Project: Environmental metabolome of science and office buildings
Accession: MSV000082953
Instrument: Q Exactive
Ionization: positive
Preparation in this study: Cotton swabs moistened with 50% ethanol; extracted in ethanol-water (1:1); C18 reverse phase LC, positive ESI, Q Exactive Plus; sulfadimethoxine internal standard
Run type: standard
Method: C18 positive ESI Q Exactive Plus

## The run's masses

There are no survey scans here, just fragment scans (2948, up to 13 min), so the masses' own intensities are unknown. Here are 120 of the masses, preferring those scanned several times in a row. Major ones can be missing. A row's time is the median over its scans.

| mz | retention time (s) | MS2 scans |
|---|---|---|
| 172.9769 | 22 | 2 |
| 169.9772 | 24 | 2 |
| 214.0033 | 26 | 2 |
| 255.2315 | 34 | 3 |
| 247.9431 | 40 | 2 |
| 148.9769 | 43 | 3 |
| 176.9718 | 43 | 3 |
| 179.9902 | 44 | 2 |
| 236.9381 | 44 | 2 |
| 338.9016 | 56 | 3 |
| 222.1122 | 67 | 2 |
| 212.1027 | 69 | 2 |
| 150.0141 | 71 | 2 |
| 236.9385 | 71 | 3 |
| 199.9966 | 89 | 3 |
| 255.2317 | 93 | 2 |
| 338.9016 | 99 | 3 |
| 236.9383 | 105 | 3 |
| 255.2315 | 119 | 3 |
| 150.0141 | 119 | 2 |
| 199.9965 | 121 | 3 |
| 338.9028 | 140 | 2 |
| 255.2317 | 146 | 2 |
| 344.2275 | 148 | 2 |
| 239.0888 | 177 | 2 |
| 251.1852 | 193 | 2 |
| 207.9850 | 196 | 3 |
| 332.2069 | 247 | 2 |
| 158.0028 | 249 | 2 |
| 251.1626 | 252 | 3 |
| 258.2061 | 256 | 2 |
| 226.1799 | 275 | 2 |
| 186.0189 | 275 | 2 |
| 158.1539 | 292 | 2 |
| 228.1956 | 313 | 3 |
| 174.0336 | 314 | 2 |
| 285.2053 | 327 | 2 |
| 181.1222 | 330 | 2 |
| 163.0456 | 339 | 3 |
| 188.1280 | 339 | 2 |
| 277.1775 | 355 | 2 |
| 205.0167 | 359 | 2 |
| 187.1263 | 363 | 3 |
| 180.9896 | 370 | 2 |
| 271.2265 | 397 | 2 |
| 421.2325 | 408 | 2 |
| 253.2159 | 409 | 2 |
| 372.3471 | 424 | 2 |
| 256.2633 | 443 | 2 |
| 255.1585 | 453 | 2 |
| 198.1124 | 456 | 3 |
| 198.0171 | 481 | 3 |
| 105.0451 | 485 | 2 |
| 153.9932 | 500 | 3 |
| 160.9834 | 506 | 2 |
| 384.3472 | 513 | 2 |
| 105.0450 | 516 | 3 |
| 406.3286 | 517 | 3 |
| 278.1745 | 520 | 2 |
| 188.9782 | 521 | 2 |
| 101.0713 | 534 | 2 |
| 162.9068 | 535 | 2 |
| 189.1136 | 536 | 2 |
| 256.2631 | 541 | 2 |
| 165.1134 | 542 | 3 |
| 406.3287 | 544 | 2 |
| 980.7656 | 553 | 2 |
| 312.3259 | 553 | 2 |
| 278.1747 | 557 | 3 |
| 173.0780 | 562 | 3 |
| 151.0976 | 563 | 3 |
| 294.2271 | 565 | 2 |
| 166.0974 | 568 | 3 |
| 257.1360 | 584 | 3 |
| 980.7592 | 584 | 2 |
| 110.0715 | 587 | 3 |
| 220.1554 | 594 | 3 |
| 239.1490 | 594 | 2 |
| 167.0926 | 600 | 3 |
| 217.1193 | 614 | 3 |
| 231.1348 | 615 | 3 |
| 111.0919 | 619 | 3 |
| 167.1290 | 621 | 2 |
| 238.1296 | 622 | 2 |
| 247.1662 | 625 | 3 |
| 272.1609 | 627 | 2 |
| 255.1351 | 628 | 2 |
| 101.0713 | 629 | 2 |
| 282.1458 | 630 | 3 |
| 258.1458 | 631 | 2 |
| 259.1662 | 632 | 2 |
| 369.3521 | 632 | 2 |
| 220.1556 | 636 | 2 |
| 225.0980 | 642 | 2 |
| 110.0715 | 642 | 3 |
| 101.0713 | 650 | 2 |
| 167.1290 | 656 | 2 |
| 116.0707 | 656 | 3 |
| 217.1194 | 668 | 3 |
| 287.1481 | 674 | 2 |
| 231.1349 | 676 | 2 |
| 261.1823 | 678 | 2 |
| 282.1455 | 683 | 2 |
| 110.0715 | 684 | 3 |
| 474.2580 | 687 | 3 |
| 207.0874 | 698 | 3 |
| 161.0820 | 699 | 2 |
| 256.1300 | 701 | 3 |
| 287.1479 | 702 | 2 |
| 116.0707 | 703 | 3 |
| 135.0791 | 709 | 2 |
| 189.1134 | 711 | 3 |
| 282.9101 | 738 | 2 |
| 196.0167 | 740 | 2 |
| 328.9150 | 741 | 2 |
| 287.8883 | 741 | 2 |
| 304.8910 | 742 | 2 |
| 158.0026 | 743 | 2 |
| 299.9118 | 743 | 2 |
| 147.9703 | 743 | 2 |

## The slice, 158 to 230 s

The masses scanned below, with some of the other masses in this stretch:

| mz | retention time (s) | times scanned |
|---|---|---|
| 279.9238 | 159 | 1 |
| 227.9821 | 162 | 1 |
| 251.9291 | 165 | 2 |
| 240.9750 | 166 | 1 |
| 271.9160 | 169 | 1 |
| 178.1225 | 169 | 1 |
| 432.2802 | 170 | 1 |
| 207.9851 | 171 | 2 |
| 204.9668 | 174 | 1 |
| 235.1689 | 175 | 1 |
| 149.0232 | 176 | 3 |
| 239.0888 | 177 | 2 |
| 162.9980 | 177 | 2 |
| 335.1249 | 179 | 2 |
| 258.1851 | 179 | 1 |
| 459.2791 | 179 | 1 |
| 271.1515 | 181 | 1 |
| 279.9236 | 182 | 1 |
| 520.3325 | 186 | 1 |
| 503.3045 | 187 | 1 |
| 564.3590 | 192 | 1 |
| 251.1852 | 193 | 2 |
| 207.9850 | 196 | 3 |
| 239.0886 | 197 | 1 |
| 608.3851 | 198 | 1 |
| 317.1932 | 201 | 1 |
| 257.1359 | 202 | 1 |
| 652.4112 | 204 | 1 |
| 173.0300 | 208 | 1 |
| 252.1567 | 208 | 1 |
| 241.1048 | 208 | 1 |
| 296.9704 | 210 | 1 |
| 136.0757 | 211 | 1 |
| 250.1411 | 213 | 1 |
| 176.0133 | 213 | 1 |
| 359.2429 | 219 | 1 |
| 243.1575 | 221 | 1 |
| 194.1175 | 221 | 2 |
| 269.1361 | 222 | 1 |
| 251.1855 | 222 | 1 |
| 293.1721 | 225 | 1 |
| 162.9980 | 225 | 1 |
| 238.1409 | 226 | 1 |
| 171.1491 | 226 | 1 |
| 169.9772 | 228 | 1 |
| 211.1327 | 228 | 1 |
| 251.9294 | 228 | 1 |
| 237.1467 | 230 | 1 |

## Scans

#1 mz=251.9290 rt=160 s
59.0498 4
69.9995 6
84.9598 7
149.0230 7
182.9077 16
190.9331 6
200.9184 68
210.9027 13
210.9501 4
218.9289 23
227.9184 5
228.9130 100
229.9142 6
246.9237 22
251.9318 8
Likely inorganic or metal-containing ion.

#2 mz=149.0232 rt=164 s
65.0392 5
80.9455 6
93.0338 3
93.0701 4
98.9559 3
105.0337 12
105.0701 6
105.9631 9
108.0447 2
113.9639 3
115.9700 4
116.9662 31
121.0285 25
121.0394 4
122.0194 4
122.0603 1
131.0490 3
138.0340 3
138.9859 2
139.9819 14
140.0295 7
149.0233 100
The ion is C8H5O3+.

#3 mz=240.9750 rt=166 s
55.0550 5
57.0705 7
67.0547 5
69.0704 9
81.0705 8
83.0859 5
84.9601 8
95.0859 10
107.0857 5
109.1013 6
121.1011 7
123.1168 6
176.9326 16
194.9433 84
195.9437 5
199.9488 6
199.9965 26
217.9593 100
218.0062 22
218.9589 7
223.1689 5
Unknown.

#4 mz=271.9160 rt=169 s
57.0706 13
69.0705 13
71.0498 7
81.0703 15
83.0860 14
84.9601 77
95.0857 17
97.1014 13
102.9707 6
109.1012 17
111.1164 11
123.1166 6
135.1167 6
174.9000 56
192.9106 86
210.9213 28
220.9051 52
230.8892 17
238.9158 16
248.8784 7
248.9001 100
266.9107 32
Likely inorganic or metal-containing ion.

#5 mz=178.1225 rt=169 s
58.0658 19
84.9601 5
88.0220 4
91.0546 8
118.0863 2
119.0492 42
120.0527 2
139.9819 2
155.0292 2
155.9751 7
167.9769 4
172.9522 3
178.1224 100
Ion C11H16NO+, likely [M+H]+ of C11H15NO; structure open. A better scan would help confirm this.
Peak assignments: m/z 58.0658 C3H8N+ | m/z 91.0546 C7H7+ | m/z 119.0492 C8H7O+ | m/z 178.1224 C11H16NO+ precursor

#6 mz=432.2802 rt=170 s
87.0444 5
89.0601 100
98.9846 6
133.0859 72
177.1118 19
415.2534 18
Likely Nonaethylene glycol, OCCOCCOCCOCCOCCOCCOCCOCCOCCO (C18H38O10, [M+NH4]+).
Peak assignments: m/z 87.0444 C4H7O2+ | m/z 89.0601 C4H9O2+ from *CCOCCO | m/z 133.0859 C6H13O3+ from *CCOCCOCCO | m/z 177.1118 C8H17O4+ from *CCOCCOCCOCCO | m/z 415.2534 C18H39O10+
Possible structures for C18H38O10 [M+NH4]+ (probability): Nonaethylene glycol, OCCOCCOCCOCCOCCOCCOCCOCCOCCO (88%) | something else (12%)

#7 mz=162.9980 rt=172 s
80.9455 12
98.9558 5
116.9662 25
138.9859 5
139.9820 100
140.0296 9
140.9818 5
Likely inorganic or metal-containing ion.

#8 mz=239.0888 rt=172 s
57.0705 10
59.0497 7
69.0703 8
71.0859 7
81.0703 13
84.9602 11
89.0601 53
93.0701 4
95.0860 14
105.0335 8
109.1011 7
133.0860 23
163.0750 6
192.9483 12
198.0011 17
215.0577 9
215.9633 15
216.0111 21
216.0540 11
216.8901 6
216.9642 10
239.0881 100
Ion C10H16NaO5+, likely [M+Na]+ of C10H16O5; structure open. A better scan would help confirm this.
Peak assignments: m/z 57.0705 C4H9+ | m/z 59.0497 C3H7O+ | m/z 69.0703 C5H9+ | m/z 71.0859 C5H11+ | m/z 81.0703 C6H9+ | m/z 89.0601 C4H9O2+ | m/z 93.0701 C7H9+ | m/z 95.0860 C7H11+ | m/z 105.0335 C7H5O+ | m/z 109.1011 C8H13+ | m/z 133.0860 C6H13O3+ | m/z 163.0750 C10H11O2+ | m/z 239.0881 C10H16NaO5+ precursor

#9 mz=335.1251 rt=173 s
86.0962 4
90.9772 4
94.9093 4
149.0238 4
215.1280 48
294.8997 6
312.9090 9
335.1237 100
Small ions: 86.0962 C5H12N+. Ranked ion formulas (unconfirmed): C14H24O7P+ 0.21.

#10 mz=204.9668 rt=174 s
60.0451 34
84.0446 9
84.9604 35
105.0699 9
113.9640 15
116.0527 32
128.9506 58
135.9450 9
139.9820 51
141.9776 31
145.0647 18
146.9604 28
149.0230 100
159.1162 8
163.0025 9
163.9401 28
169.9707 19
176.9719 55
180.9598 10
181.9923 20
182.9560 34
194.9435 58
Neutral losses: CO to 176.9719.

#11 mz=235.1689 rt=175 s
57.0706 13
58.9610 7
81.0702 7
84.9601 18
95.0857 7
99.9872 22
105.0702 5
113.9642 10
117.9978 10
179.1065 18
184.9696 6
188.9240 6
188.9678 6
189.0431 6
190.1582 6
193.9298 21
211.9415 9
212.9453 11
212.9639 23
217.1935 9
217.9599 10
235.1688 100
Ion C15H23O2+, likely [M+H]+ of C15H22O2; structure open.

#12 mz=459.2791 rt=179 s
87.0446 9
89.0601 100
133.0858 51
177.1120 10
Best structure, with high confidence: decaethylene glycol, OCCOCCOCCOCCOCCOCCOCCOCCOCCOCCO (C20H42O11, [M+H]+).
Peak assignments: m/z 87.0446 C4H7O2+ | m/z 89.0601 C4H9O2+ from *CCOCCO | m/z 133.0858 C6H13O3+ from *CCOCCOCCO | m/z 177.1120 C8H17O4+ from *CCOCCOCCOCCO
Possible structures for C20H42O11 [M+H]+ (probability): decaethylene glycol, OCCOCCOCCOCCOCCOCCOCCOCCOCCOCCO (92%) | something else (8%)

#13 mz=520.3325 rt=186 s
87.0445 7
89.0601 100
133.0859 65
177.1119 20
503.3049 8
[M+NH4]+, C22H46O12, OCCOCCOCCOCCOCCOCCOCCOCCOCCOCCOCCO, undecaethylene glycol [level 2].
Peak assignments: m/z 87.0445 C4H7O2+ | m/z 89.0601 C4H9O2+ from *CCOCCO | m/z 133.0859 C6H13O3+ from *CCOCCOCCO | m/z 177.1119 C8H17O4+ from *CCOCCOCCOCCO | m/z 503.3049 C22H47O12+

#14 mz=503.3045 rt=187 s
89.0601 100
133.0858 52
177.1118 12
Comes out with scan 13, and the two masses fit one molecule, C22H46O12, as [M+NH4]+ there and [M+H]+ here. [M+H]+, C22H46O12, OCCOCCOCCOCCOCCOCCOCCOCCOCCOCCOCCO, undecaethylene glycol [level 2] Isomers are not excluded.
Peak assignments: m/z 89.0601 C4H9O2+ from *CCOCCO | m/z 133.0858 C6H13O3+ from *CCOCCOCCO | m/z 177.1118 C8H17O4+ from *CCOCCOCCOCCO

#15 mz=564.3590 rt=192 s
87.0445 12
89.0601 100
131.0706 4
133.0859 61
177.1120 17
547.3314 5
[M+NH4]+ of dodecaethylene glycol (C24H50O13); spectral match. OCCOCCOCCOCCOCCOCCOCCOCCOCCOCCOCCOCCO.
Peak assignments: m/z 87.0445 C4H7O2+ | m/z 89.0601 C4H9O2+ from *CCOCCO | m/z 131.0706 C6H11O3+ | m/z 133.0859 C6H13O3+ from *CCOCCOCCO | m/z 177.1120 C8H17O4+ from *CCOCCOCCOCCO | m/z 547.3314 C24H51O13+

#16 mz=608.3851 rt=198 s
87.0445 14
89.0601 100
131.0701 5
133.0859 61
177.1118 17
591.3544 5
Formula C26H54O14, ion [M+NH4]+. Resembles HO-PEG13-OH (OCCOCCOCCOCCOCCOCCOCCOCCOCCOCCOCCOCCOCCO) but not peak for peak; possibly an isomer.
Peak assignments: m/z 87.0445 C4H7O2+ | m/z 89.0601 C4H9O2+ | m/z 133.0859 C6H13O3+ | m/z 177.1118 C8H17O4+

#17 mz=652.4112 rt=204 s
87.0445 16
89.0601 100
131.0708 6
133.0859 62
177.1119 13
Likely HO-PEG14-OH, OCCOCCOCCOCCOCCOCCOCCOCCOCCOCCOCCOCCOCCOCCO (C28H58O15, [M+NH4]+).
Peak assignments: m/z 87.0445 C4H7O2+ | m/z 89.0601 C4H9O2+ from *CCOCCO | m/z 131.0708 C6H11O3+ | m/z 133.0859 C6H13O3+ from *CCOCCOCCO | m/z 177.1119 C8H17O4+ from *CCOCCOCCOCCO
Possible structures for C28H58O15 [M+NH4]+ (probability): HO-PEG14-OH, OCCOCCOCCOCCOCCOCCOCCOCCOCCOCCOCCOCCOCCOCCO (86%) | something else (14%)

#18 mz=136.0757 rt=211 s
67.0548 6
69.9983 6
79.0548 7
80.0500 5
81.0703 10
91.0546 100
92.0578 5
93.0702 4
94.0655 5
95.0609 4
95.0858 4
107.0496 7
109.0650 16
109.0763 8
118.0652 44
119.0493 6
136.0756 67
The ion is C8H10NO+.
Peak assignments: m/z 67.0548 C5H7+ | m/z 79.0548 C6H7+ | m/z 80.0500 C5H6N+ | m/z 81.0703 C6H9+ | m/z 91.0546 C7H7+ | m/z 93.0702 C7H9+ | m/z 94.0655 C6H8N+ | m/z 107.0496 C7H7O+ | m/z 109.0650 C7H9O+ | m/z 118.0652 C8H8N+ | m/z 119.0493 C8H7O+ | m/z 136.0756 C8H10NO+ precursor

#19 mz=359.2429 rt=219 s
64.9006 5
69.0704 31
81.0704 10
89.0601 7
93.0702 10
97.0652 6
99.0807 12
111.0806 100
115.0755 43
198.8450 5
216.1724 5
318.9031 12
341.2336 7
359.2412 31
Tentative composition C19H35O6+.
Peak assignments: m/z 69.0704 C5H9+ | m/z 81.0704 C6H9+ | m/z 89.0601 C4H9O2+ | m/z 93.0702 C7H9+ | m/z 97.0652 C6H9O+ | m/z 99.0807 C6H11O+ | m/z 111.0806 C7H11O+ | m/z 115.0755 C6H11O2+ | m/z 341.2336 C19H33O5+ | m/z 359.2412 C19H35O6+ precursor
Possible structures for C19H34O6 [M+H]+ (probability): trimethyl tridecane-1,5,13-tricarboxylate, COC(=O)CCCCCCCCC(CCCCC(=O)OC)C(=O)OC (15%) | 6-[7-(2,2-dimethylbutanoyloxy)heptanoyloxy]hexanoic acid, CCC(C)(C)C(=O)OCCCCCCC(=O)OCCCCCC(=O)O (7%) | 7-(8-butoxy-8-oxooctanoyl)oxyheptanoic acid, CCCCOC(=O)CCCCCCC(=O)OCCCCCCC(=O)O (4%) | something else (74%)

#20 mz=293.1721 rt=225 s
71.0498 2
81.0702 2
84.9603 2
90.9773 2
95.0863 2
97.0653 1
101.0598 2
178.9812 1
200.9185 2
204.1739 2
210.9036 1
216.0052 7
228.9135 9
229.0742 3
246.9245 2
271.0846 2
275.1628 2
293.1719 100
Neutral losses: H2O to 275.1628. Small ions: 101.0598 C5H9O2+, 97.0653 C6H9O+, 95.0863 C7H11+, 81.0702 C6H9+, 71.0498 C4H7O+.

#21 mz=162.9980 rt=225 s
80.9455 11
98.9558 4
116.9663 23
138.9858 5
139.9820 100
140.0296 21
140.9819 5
Likely inorganic or metal-containing ion.

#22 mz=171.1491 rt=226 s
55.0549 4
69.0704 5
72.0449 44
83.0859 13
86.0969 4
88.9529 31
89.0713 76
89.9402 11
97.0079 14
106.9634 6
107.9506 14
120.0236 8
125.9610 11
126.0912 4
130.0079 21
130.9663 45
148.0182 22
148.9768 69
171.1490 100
Tentatively 3-Cyclohexyl-1,1-dimethylurea, CN(C)C(=O)NC1CCCCC1 (C9H18N2O, [M+H]+).

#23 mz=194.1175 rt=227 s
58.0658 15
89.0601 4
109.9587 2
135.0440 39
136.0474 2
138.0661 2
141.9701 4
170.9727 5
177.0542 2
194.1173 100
[M]+ of C11H16NO2; a weak lead is (4-carboxyphenyl)methyl-trimethylazanium, C[N+](C)(C)Cc1ccc(C(=O)O)cc1 or something close to it.
Peak assignments: m/z 58.0658 C3H8N+ | m/z 135.0440 C8H7O2+ | m/z 194.1173 C11H16NO2+ precursor
Possible structures for C11H16NO2 [M]+ (probability): (4-carboxyphenyl)methyl-trimethylazanium, C[N+](C)(C)Cc1ccc(C(=O)O)cc1 (33%) | (3-carboxyphenyl)methyl-trimethylazanium, C[N+](C)(C)Cc1cccc(C(=O)O)c1 (6%) | something else (61%)

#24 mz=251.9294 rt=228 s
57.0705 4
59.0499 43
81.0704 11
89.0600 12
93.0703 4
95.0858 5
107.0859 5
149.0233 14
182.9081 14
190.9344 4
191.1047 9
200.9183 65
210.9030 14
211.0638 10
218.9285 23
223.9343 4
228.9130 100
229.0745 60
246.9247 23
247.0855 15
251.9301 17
Likely inorganic or metal-containing ion.

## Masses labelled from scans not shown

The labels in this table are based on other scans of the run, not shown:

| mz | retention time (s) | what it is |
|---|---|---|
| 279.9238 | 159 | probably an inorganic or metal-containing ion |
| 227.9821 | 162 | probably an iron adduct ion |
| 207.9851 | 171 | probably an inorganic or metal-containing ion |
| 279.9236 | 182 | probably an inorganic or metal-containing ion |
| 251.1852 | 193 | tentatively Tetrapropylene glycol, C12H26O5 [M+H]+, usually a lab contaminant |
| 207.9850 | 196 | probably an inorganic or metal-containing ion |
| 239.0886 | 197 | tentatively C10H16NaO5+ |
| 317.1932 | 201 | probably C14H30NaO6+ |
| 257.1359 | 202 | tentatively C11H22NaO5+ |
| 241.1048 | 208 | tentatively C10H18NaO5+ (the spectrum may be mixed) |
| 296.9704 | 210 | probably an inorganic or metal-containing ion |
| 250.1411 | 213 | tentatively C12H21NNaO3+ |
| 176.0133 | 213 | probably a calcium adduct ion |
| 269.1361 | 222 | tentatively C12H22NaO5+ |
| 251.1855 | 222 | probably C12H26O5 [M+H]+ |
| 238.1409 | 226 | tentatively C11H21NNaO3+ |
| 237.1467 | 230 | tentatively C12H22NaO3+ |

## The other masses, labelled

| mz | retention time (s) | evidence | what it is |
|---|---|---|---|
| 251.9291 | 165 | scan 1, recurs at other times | probably an inorganic or metal-containing ion (perhaps background, or a peak's tail) |
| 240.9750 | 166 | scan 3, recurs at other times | unknown (perhaps background, or a peak's tail) |
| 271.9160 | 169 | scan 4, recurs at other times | probably an inorganic or metal-containing ion (perhaps background, or a peak's tail) |
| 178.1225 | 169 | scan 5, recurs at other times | probably C11H15NO [M+H]+ (perhaps background, or a peak's tail) |
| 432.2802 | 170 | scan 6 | likely Nonaethylene glycol, C18H38O10 [M+NH4]+, usually a lab contaminant |
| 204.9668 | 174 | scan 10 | unknown |
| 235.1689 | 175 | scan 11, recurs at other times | probably C15H22O2 [M+H]+ (perhaps background, or a peak's tail) |
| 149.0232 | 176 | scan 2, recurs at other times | probably C8H5O3+ (perhaps background, or a peak's tail) |
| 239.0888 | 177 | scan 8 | probably C10H16O5 [M+Na]+ |
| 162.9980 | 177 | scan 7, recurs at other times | probably an inorganic or metal-containing ion (perhaps background, or a peak's tail) |
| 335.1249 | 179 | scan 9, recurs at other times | unknown (perhaps background, or a peak's tail) |
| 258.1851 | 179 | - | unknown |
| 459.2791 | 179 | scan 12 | decaethylene glycol, C20H42O11 [M+H]+, usually a lab contaminant |
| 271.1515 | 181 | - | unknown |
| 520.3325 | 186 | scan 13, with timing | probably [M+NH4]+ of the molecule that gives 503.3045 (putatively undecaethylene glycol), usually a lab contaminant |
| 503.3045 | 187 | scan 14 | putatively undecaethylene glycol, C22H46O12 [M+H]+, usually a lab contaminant |
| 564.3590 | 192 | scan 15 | putatively dodecaethylene glycol, C24H50O13 [M+NH4]+, usually a lab contaminant |
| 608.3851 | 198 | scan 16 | tentatively HO-PEG13-OH or an isomer, C26H54O14 [M+NH4]+, usually a lab contaminant |
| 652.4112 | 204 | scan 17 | likely HO-PEG14-OH, C28H58O15 [M+NH4]+, usually a lab contaminant |
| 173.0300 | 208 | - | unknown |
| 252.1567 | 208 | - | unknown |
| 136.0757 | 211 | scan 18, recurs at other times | C8H10NO+ (perhaps background, or a peak's tail) |
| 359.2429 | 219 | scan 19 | tentatively C19H35O6+ |
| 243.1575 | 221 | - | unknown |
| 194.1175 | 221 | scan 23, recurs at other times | tentatively (4-carboxyphenyl)methyl-trimethylazanium or an isomer, C11H16NO2 [M]+, usually a lab contaminant (perhaps background, or a peak's tail) |
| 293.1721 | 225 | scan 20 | unknown |
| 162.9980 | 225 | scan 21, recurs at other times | probably an inorganic or metal-containing ion (perhaps background, or a peak's tail) |
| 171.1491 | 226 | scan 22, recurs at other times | tentatively 3-Cyclohexyl-1,1-dimethylurea, C9H18N2O [M+H]+ (perhaps background, or a peak's tail) |
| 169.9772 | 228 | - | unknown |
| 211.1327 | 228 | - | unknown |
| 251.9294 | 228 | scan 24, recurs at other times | probably an inorganic or metal-containing ion (perhaps background, or a peak's tail) |

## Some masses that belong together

- At 187 s, 2 masses probably come from one molecule, putatively undecaethylene glycol (C22H46O12), usually a lab contaminant: 503.3045 [M+H]+ and 520.3325 [M+NH4]+.